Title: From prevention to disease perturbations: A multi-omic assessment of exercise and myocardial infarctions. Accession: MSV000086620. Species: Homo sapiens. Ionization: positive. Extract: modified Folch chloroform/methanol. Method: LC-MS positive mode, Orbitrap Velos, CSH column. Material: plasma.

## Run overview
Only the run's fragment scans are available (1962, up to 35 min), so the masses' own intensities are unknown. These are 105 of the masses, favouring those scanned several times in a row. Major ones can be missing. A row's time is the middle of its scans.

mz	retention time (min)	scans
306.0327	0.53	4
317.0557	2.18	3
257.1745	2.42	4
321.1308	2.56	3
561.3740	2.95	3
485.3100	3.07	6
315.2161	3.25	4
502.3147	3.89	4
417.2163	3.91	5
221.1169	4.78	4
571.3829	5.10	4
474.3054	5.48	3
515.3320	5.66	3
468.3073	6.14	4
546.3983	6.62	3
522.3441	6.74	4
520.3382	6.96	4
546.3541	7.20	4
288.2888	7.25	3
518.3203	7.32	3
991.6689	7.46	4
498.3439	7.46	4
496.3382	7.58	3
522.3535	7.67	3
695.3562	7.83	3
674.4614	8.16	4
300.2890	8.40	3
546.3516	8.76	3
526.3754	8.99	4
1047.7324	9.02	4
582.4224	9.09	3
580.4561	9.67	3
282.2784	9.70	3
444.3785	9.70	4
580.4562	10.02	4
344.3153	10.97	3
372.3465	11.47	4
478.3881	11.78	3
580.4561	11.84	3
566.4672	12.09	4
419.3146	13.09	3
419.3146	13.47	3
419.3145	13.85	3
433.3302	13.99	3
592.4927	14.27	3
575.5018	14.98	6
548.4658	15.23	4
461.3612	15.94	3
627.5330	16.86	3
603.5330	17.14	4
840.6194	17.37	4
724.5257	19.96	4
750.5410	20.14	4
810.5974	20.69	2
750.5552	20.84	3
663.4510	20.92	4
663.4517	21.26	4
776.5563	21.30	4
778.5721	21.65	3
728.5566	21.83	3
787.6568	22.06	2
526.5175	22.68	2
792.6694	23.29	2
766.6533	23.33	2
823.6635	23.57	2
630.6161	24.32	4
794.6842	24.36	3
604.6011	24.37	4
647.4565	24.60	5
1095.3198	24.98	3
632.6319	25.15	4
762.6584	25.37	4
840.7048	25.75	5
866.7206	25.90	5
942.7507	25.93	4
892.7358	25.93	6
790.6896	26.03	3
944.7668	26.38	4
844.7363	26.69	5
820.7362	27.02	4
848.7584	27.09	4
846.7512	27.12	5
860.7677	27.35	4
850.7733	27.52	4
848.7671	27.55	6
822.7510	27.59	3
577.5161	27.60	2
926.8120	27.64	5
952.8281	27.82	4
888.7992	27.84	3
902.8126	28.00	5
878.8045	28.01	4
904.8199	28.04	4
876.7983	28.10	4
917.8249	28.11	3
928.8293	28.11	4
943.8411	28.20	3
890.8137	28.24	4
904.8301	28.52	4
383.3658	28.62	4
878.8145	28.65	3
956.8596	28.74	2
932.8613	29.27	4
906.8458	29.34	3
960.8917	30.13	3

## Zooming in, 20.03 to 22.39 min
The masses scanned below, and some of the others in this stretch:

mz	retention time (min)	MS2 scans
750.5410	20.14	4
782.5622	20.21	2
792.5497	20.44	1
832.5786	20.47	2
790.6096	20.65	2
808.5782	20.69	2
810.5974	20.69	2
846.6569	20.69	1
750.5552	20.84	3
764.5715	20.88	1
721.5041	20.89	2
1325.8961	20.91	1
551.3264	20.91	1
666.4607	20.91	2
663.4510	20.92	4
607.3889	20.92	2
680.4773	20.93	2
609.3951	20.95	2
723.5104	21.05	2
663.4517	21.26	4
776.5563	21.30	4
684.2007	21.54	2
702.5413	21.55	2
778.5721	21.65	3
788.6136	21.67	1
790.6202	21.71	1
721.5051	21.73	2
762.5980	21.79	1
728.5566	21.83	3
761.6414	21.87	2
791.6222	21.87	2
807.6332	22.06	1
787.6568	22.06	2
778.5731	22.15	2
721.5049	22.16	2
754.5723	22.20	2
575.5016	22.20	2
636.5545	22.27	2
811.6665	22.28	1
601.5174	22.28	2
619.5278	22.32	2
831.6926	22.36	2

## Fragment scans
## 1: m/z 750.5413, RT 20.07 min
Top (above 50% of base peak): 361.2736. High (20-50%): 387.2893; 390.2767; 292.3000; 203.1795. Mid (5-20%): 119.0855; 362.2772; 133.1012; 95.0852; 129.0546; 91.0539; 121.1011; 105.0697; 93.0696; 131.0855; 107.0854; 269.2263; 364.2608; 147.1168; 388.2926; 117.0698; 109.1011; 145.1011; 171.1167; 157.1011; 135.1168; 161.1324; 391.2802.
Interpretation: The ion is C43H77NO7P+. (p = 1.00).
Peaks:
  91.0539 = C7H7+
  93.0696 = C7H9+
  95.0852 = C7H11+
  105.0697 = C8H9+
  107.0854 = C8H11+
  109.1011 = C8H13+
  117.0698 = C9H9+
  119.0855 = C9H11+
  121.1011 = C9H13+
  129.0546 = C6H9O3+
  131.0855 = C10H11+
  133.1012 = C10H13+
  135.1168 = C10H15+
  145.1011 = C11H13+
  147.1168 = C11H15+
  157.1011 = C12H13+
  161.1324 = C12H17+
  171.1167 = C13H15+
  203.1795 = C15H23+
  269.2263 = C20H29+
  292.3000 = C20H38N+
  361.2736 = C23H37O3+
  364.2608 = C18H39NO4P+
  387.2893 = C25H39O3+
  390.2767 = C20H41NO4P+

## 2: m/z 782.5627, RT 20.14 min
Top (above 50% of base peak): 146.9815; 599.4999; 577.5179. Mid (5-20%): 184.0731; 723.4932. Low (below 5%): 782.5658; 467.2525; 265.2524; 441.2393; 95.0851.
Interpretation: Lipid PC 34:1 (C42H82NO8P, [M+Na]+); chains and positions are not fixed. (p = 0.97).
Peaks:
  146.9815 = C2H5NaO4P+
  467.2525 = C23H41NaO6P+
  599.4999 = C37H68NaO4+
  723.4932 = C39H73NaO8P+ (loss of C3H9N)
  782.5658 = C42H82NNaO8P+ precursor

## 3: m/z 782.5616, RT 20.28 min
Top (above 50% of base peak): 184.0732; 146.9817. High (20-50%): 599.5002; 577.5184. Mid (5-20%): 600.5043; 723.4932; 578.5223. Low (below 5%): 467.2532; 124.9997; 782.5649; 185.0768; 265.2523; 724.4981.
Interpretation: The ion is C42H82NNaO8P+. (p = 0.97). Class: Glycerophospholipids.
Peaks:
  146.9817 = C2H5NaO4P+
  467.2532 = C23H41NaO6P+
  577.5184 = C37H69O4+
  723.4932 = C39H73NaO8P+ (loss of C3H9N)
  782.5649 = C42H82NNaO8P+ precursor

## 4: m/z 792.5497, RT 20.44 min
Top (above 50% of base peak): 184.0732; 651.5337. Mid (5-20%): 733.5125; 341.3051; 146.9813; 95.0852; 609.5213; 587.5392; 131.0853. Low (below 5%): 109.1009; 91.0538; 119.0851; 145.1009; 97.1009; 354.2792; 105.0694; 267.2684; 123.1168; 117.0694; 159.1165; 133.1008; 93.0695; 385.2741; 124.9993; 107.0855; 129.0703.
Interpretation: Tentative composition C45H79NO8P+. A better scan would help confirm this. (p = 0.78).
Peaks:
  91.0538 = C7H7+
  95.0852 = C7H11+
  97.1009 = C7H13+
  109.1009 = C8H13+
  119.0851 = C9H11+
  131.0853 = C10H11+
  145.1009 = C11H13+
  184.0732 = C5H15NO4P+
  341.3051 = C21H41O3+
  587.5392 = C39H71O3+
  651.5337 = C43H71O4+

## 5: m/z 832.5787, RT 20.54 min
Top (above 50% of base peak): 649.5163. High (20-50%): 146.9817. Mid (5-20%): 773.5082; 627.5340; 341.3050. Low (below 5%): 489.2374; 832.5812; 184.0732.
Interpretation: Tentatively the lipid PC 38:4 (C46H84NO8P, [M+Na]+). (p = 0.50).
Peaks:
  146.9817 = C2H5NaO4P+
  341.3050 = C21H41O3+
  489.2374 = C25H39NaO6P+
  773.5082 = C43H75NaO8P+ (loss of C3H9N)
  832.5812 = C46H84NNaO8P+ precursor

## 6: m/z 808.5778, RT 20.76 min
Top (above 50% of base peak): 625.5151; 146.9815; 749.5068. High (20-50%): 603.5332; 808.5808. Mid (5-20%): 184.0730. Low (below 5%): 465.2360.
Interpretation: Tentative composition C44H84NNaO8P+. (p = 0.64). Class: Glycerophospholipids.
Peaks:
  146.9815 = C2H5NaO4P+
  749.5068 = C41H75NaO8P+ (loss of C3H9N)
  808.5808 = C44H84NNaO8P+ precursor

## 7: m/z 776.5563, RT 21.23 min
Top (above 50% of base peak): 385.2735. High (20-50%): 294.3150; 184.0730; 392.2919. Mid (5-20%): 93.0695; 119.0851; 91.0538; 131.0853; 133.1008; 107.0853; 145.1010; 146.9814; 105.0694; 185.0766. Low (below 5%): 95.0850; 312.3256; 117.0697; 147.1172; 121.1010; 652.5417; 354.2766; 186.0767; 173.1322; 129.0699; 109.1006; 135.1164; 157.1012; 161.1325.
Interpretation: The ion is C45H79NO7P+. (p = 1.00). Class: Glycerophospholipids.
Peaks:
  91.0538 = C7H7+
  93.0695 = C7H9+
  95.0850 = C7H11+
  105.0694 = C8H9+
  107.0853 = C8H11+
  117.0697 = C9H9+
  119.0851 = C9H11+
  131.0853 = C10H11+
  133.1008 = C10H13+
  145.1010 = C11H13+
  184.0730 = C5H15NO4P+
  294.3150 = C20H40N+
  312.3256 = C20H42NO+
  385.2735 = C25H37O3+
  392.2919 = C20H43NO4P+

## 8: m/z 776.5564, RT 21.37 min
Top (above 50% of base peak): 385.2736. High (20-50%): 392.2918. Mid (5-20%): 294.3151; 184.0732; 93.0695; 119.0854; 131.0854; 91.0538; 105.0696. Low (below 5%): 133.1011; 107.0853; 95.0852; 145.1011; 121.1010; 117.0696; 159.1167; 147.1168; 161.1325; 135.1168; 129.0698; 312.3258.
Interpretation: The ion is C45H79NO7P+. (p = 1.00). Class: Glycerophospholipids.
Peaks:
  91.0538 = C7H7+
  93.0695 = C7H9+
  95.0852 = C7H11+
  105.0696 = C8H9+
  107.0853 = C8H11+
  119.0854 = C9H11+
  131.0854 = C10H11+
  133.1011 = C10H13+
  145.1011 = C11H13+
  184.0732 = C5H15NO4P+
  294.3151 = C20H40N+
  385.2736 = C25H37O3+
  392.2918 = C20H43NO4P+

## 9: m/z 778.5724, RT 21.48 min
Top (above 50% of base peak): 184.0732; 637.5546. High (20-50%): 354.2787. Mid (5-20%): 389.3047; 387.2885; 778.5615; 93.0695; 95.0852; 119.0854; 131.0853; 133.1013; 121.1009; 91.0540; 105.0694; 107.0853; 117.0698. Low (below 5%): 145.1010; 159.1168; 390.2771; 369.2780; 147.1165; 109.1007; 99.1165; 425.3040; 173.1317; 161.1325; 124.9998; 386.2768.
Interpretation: The ion is C45H81NO7P+. (p = 1.00).
Peaks:
  91.0540 = C7H7+
  93.0695 = C7H9+
  95.0852 = C7H11+
  105.0694 = C8H9+
  107.0853 = C8H11+
  117.0698 = C9H9+
  119.0854 = C9H11+
  121.1009 = C9H13+
  131.0853 = C10H11+
  133.1013 = C10H13+
  145.1010 = C11H13+
  159.1168 = C12H15+
  184.0732 = C5H15NO4P+
  354.2787 = C24H36NO+
  387.2885 = C25H39O3+
  389.3047 = C25H41O3+
  637.5546 = C43H73O3+

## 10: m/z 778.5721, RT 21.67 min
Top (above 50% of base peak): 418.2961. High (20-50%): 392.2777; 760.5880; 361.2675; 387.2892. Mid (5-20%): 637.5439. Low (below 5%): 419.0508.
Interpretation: The ion is C45H81NO7P+. (p = 0.92).
Peaks:
  387.2892 = C25H39O3+
  392.2777 = C23H38NO4+
  418.2961 = C25H40NO4+

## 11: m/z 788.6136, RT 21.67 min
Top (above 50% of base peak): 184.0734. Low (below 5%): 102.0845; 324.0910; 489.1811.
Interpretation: Lipid: PC 36:1 (C44H86NO8P, [M+H]+). Only the total of carbons and double bonds is known.
Peaks:
  184.0734 = C5H15NO4P+

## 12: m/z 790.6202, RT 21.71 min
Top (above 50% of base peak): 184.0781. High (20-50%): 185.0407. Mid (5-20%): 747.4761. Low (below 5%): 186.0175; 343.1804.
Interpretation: Tentative composition C44H87NO8P+. What was isolated is the M+2 isotope of that ion.

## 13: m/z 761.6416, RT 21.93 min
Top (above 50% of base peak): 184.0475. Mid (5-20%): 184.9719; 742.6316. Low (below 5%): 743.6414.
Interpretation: Tentative composition C43H88N2O6P+. What was isolated is the M+2 isotope of that ion.

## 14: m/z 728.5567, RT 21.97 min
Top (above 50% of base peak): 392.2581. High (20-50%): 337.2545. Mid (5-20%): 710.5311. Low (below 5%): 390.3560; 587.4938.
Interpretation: Tentatively the lipid PE O-36:3 (C41H78NO7P, [M+H]+). A better scan would help confirm this. (p = 0.67).
Peaks:
  392.2581 = C26H34NO2+

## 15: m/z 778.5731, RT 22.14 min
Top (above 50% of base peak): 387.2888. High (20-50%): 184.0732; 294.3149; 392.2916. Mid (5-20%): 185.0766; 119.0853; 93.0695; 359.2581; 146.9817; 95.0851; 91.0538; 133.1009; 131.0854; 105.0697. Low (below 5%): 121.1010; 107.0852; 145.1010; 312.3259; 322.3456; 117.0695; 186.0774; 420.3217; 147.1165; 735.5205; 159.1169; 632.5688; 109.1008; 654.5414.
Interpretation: The ion is C45H81NO7P+. (p = 1.00). Class: Glycerophospholipids.
Peaks:
  91.0538 = C7H7+
  93.0695 = C7H9+
  95.0851 = C7H11+
  105.0697 = C8H9+
  107.0852 = C8H11+
  119.0853 = C9H11+
  121.1010 = C9H13+
  131.0854 = C10H11+
  133.1009 = C10H13+
  145.1010 = C11H13+
  184.0732 = C5H15NO4P+
  294.3149 = C20H40N+
  312.3259 = C20H42NO+
  359.2581 = C23H35O3+
  387.2888 = C25H39O3+
  392.2916 = C20H43NO4P+

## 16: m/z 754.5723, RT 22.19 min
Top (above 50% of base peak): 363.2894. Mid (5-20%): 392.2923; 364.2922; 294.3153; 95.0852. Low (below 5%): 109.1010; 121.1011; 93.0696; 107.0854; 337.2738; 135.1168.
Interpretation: The ion is C43H81NO7P+. (p = 1.00).
Peaks:
  95.0852 = C7H11+
  294.3153 = C20H40N+
  363.2894 = C23H39O3+
  392.2923 = C20H43NO4P+

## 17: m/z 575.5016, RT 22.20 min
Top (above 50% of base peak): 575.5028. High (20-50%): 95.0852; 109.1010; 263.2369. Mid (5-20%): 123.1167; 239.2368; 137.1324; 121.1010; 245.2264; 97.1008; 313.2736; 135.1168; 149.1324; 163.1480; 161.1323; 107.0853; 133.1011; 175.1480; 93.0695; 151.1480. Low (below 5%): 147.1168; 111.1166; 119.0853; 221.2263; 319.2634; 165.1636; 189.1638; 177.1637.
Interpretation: The ion is C37H67O4+. (p = 0.99). Class: Glycerolipids.
Peaks:
  93.0695 = C7H9+
  95.0852 = C7H11+
  97.1008 = C7H13+
  107.0853 = C8H11+
  109.1010 = C8H13+
  111.1166 = C8H15+
  119.0853 = C9H11+
  121.1010 = C9H13+
  123.1167 = C9H15+
  133.1011 = C10H13+
  135.1168 = C10H15+
  137.1324 = C10H17+
  147.1168 = C11H15+
  149.1324 = C11H17+
  151.1480 = C11H19+
  161.1323 = C12H17+
  163.1480 = C12H19+
  165.1636 = C12H21+
  175.1480 = C13H19+
  177.1637 = C13H21+
  189.1638 = C14H21+
  221.2263 = C16H29+
  239.2368 = C16H31O+
  245.2264 = C18H29+
  263.2369 = C18H31O+
  313.2736 = C19H37O3+
  319.2634 = C21H35O2+
  575.5028 = C37H67O4+ precursor

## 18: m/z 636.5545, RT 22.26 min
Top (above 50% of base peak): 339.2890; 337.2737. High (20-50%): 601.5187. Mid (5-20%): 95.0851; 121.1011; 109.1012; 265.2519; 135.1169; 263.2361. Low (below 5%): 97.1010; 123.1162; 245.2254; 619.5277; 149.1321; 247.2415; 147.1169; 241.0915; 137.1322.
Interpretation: Level 3: DG 18:1_18:2 | C39H70O5 | [M+NH4]+. Chain lengths come from the fragments; sn-positions and double-bond positions are open.
Peaks:
  95.0851 = C7H11+
  97.1010 = C7H13+
  109.1012 = C8H13+
  121.1011 = C9H13+
  123.1162 = C9H15+
  135.1169 = C10H15+
  263.2361 = C18H31O+
  265.2519 = C18H33O+
  337.2737 = C21H37O3+
  339.2890 = C21H39O3+
  601.5187 = C39H69O4+ (loss of H2O + NH3)

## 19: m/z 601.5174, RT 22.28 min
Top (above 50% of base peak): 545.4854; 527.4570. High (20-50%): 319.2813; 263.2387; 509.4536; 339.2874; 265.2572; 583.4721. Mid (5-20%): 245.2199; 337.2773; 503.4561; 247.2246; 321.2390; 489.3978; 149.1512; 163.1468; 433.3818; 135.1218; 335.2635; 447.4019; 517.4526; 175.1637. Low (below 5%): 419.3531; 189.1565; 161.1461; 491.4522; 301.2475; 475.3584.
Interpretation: Elutes with scan 18, and together they fit one molecule, C39H70O5, as [M+NH4]+ there and [M+H-H2O]+ here. That would make the ion C39H69O4+.

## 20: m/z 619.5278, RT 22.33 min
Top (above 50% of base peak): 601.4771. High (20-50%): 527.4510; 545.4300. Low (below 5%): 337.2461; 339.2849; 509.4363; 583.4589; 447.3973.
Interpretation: Appears at about the same time as scan 18, and together they fit one molecule, C39H70O5, as [M+NH4]+ there and [M+H]+ here. That would make the ion C39H71O5+.

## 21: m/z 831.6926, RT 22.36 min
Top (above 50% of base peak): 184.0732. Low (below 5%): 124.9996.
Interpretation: Ion C47H96N2O7P+, likely [M+H]+ of C47H95N2O7P; structure open. (p = 0.85).
Peaks:
  184.0732 = C5H15NO4P+

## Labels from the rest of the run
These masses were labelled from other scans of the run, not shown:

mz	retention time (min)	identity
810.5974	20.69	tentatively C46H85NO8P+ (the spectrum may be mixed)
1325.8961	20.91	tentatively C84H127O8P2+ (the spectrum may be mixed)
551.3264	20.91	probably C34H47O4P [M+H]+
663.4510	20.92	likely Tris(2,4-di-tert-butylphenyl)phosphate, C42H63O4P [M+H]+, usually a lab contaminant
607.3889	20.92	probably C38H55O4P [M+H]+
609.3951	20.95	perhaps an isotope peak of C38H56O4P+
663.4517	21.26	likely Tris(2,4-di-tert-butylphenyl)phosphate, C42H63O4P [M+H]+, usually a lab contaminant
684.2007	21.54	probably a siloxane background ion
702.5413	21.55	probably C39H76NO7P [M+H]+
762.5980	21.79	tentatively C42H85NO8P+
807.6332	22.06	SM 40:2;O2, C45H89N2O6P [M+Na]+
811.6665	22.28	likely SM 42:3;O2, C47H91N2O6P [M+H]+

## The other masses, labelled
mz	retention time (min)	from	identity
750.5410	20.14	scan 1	C43H77NO7P+
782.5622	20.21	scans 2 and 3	PC 34:1, C42H82NO8P [M+Na]+
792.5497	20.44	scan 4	tentatively C45H79NO8P+
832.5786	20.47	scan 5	tentatively PC 38:4, C46H84NO8P [M+Na]+
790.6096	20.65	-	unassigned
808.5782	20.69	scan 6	tentatively C44H84NNaO8P+
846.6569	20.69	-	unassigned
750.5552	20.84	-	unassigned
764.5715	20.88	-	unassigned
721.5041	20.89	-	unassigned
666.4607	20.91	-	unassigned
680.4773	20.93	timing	probably [M+NH4]+ of the molecule that gives 663.4510 (likely Tris(2,4-di-tert-butylphenyl)phosphate), usually a lab contaminant
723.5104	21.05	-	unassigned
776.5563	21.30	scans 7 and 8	C45H79NO7P+
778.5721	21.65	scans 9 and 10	C45H81NO7P+
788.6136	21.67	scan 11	PC 36:1, C44H86NO8P [M+H]+
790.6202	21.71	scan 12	perhaps an isotope peak of C44H87NO8P+
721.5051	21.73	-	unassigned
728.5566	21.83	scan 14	tentatively PE O-36:3, C41H78NO7P [M+H]+
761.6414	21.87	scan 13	perhaps an isotope peak of C43H88N2O6P+
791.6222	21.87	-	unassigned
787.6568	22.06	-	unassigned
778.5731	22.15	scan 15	C45H81NO7P+
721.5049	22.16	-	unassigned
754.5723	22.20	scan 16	C43H81NO7P+
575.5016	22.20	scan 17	C37H67O4+
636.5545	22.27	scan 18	DG 18:1_18:2, C39H70O5 [M+NH4]+
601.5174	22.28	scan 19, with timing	probably [M+H-H2O]+ of the molecule that gives 636.5545 (DG 18:1_18:2)
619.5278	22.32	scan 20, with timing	probably [M+H]+ of the molecule that gives 636.5545 (DG 18:1_18:2)
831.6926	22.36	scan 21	probably C47H95N2O7P [M+H]+

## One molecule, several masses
- At 20.92 min, 2 masses probably come from one molecule, likely Tris(2,4-di-tert-butylphenyl)phosphate (C42H63O4P), usually a lab contaminant: 663.4510 [M+H]+ and 680.4773 [M+NH4]+.
- At 22.27 min, 3 masses probably come from one molecule, DG 18:1_18:2 (C39H70O5): 636.5545 [M+NH4]+, 619.5278 [M+H]+ and 601.5174 [M+H-H2O]+.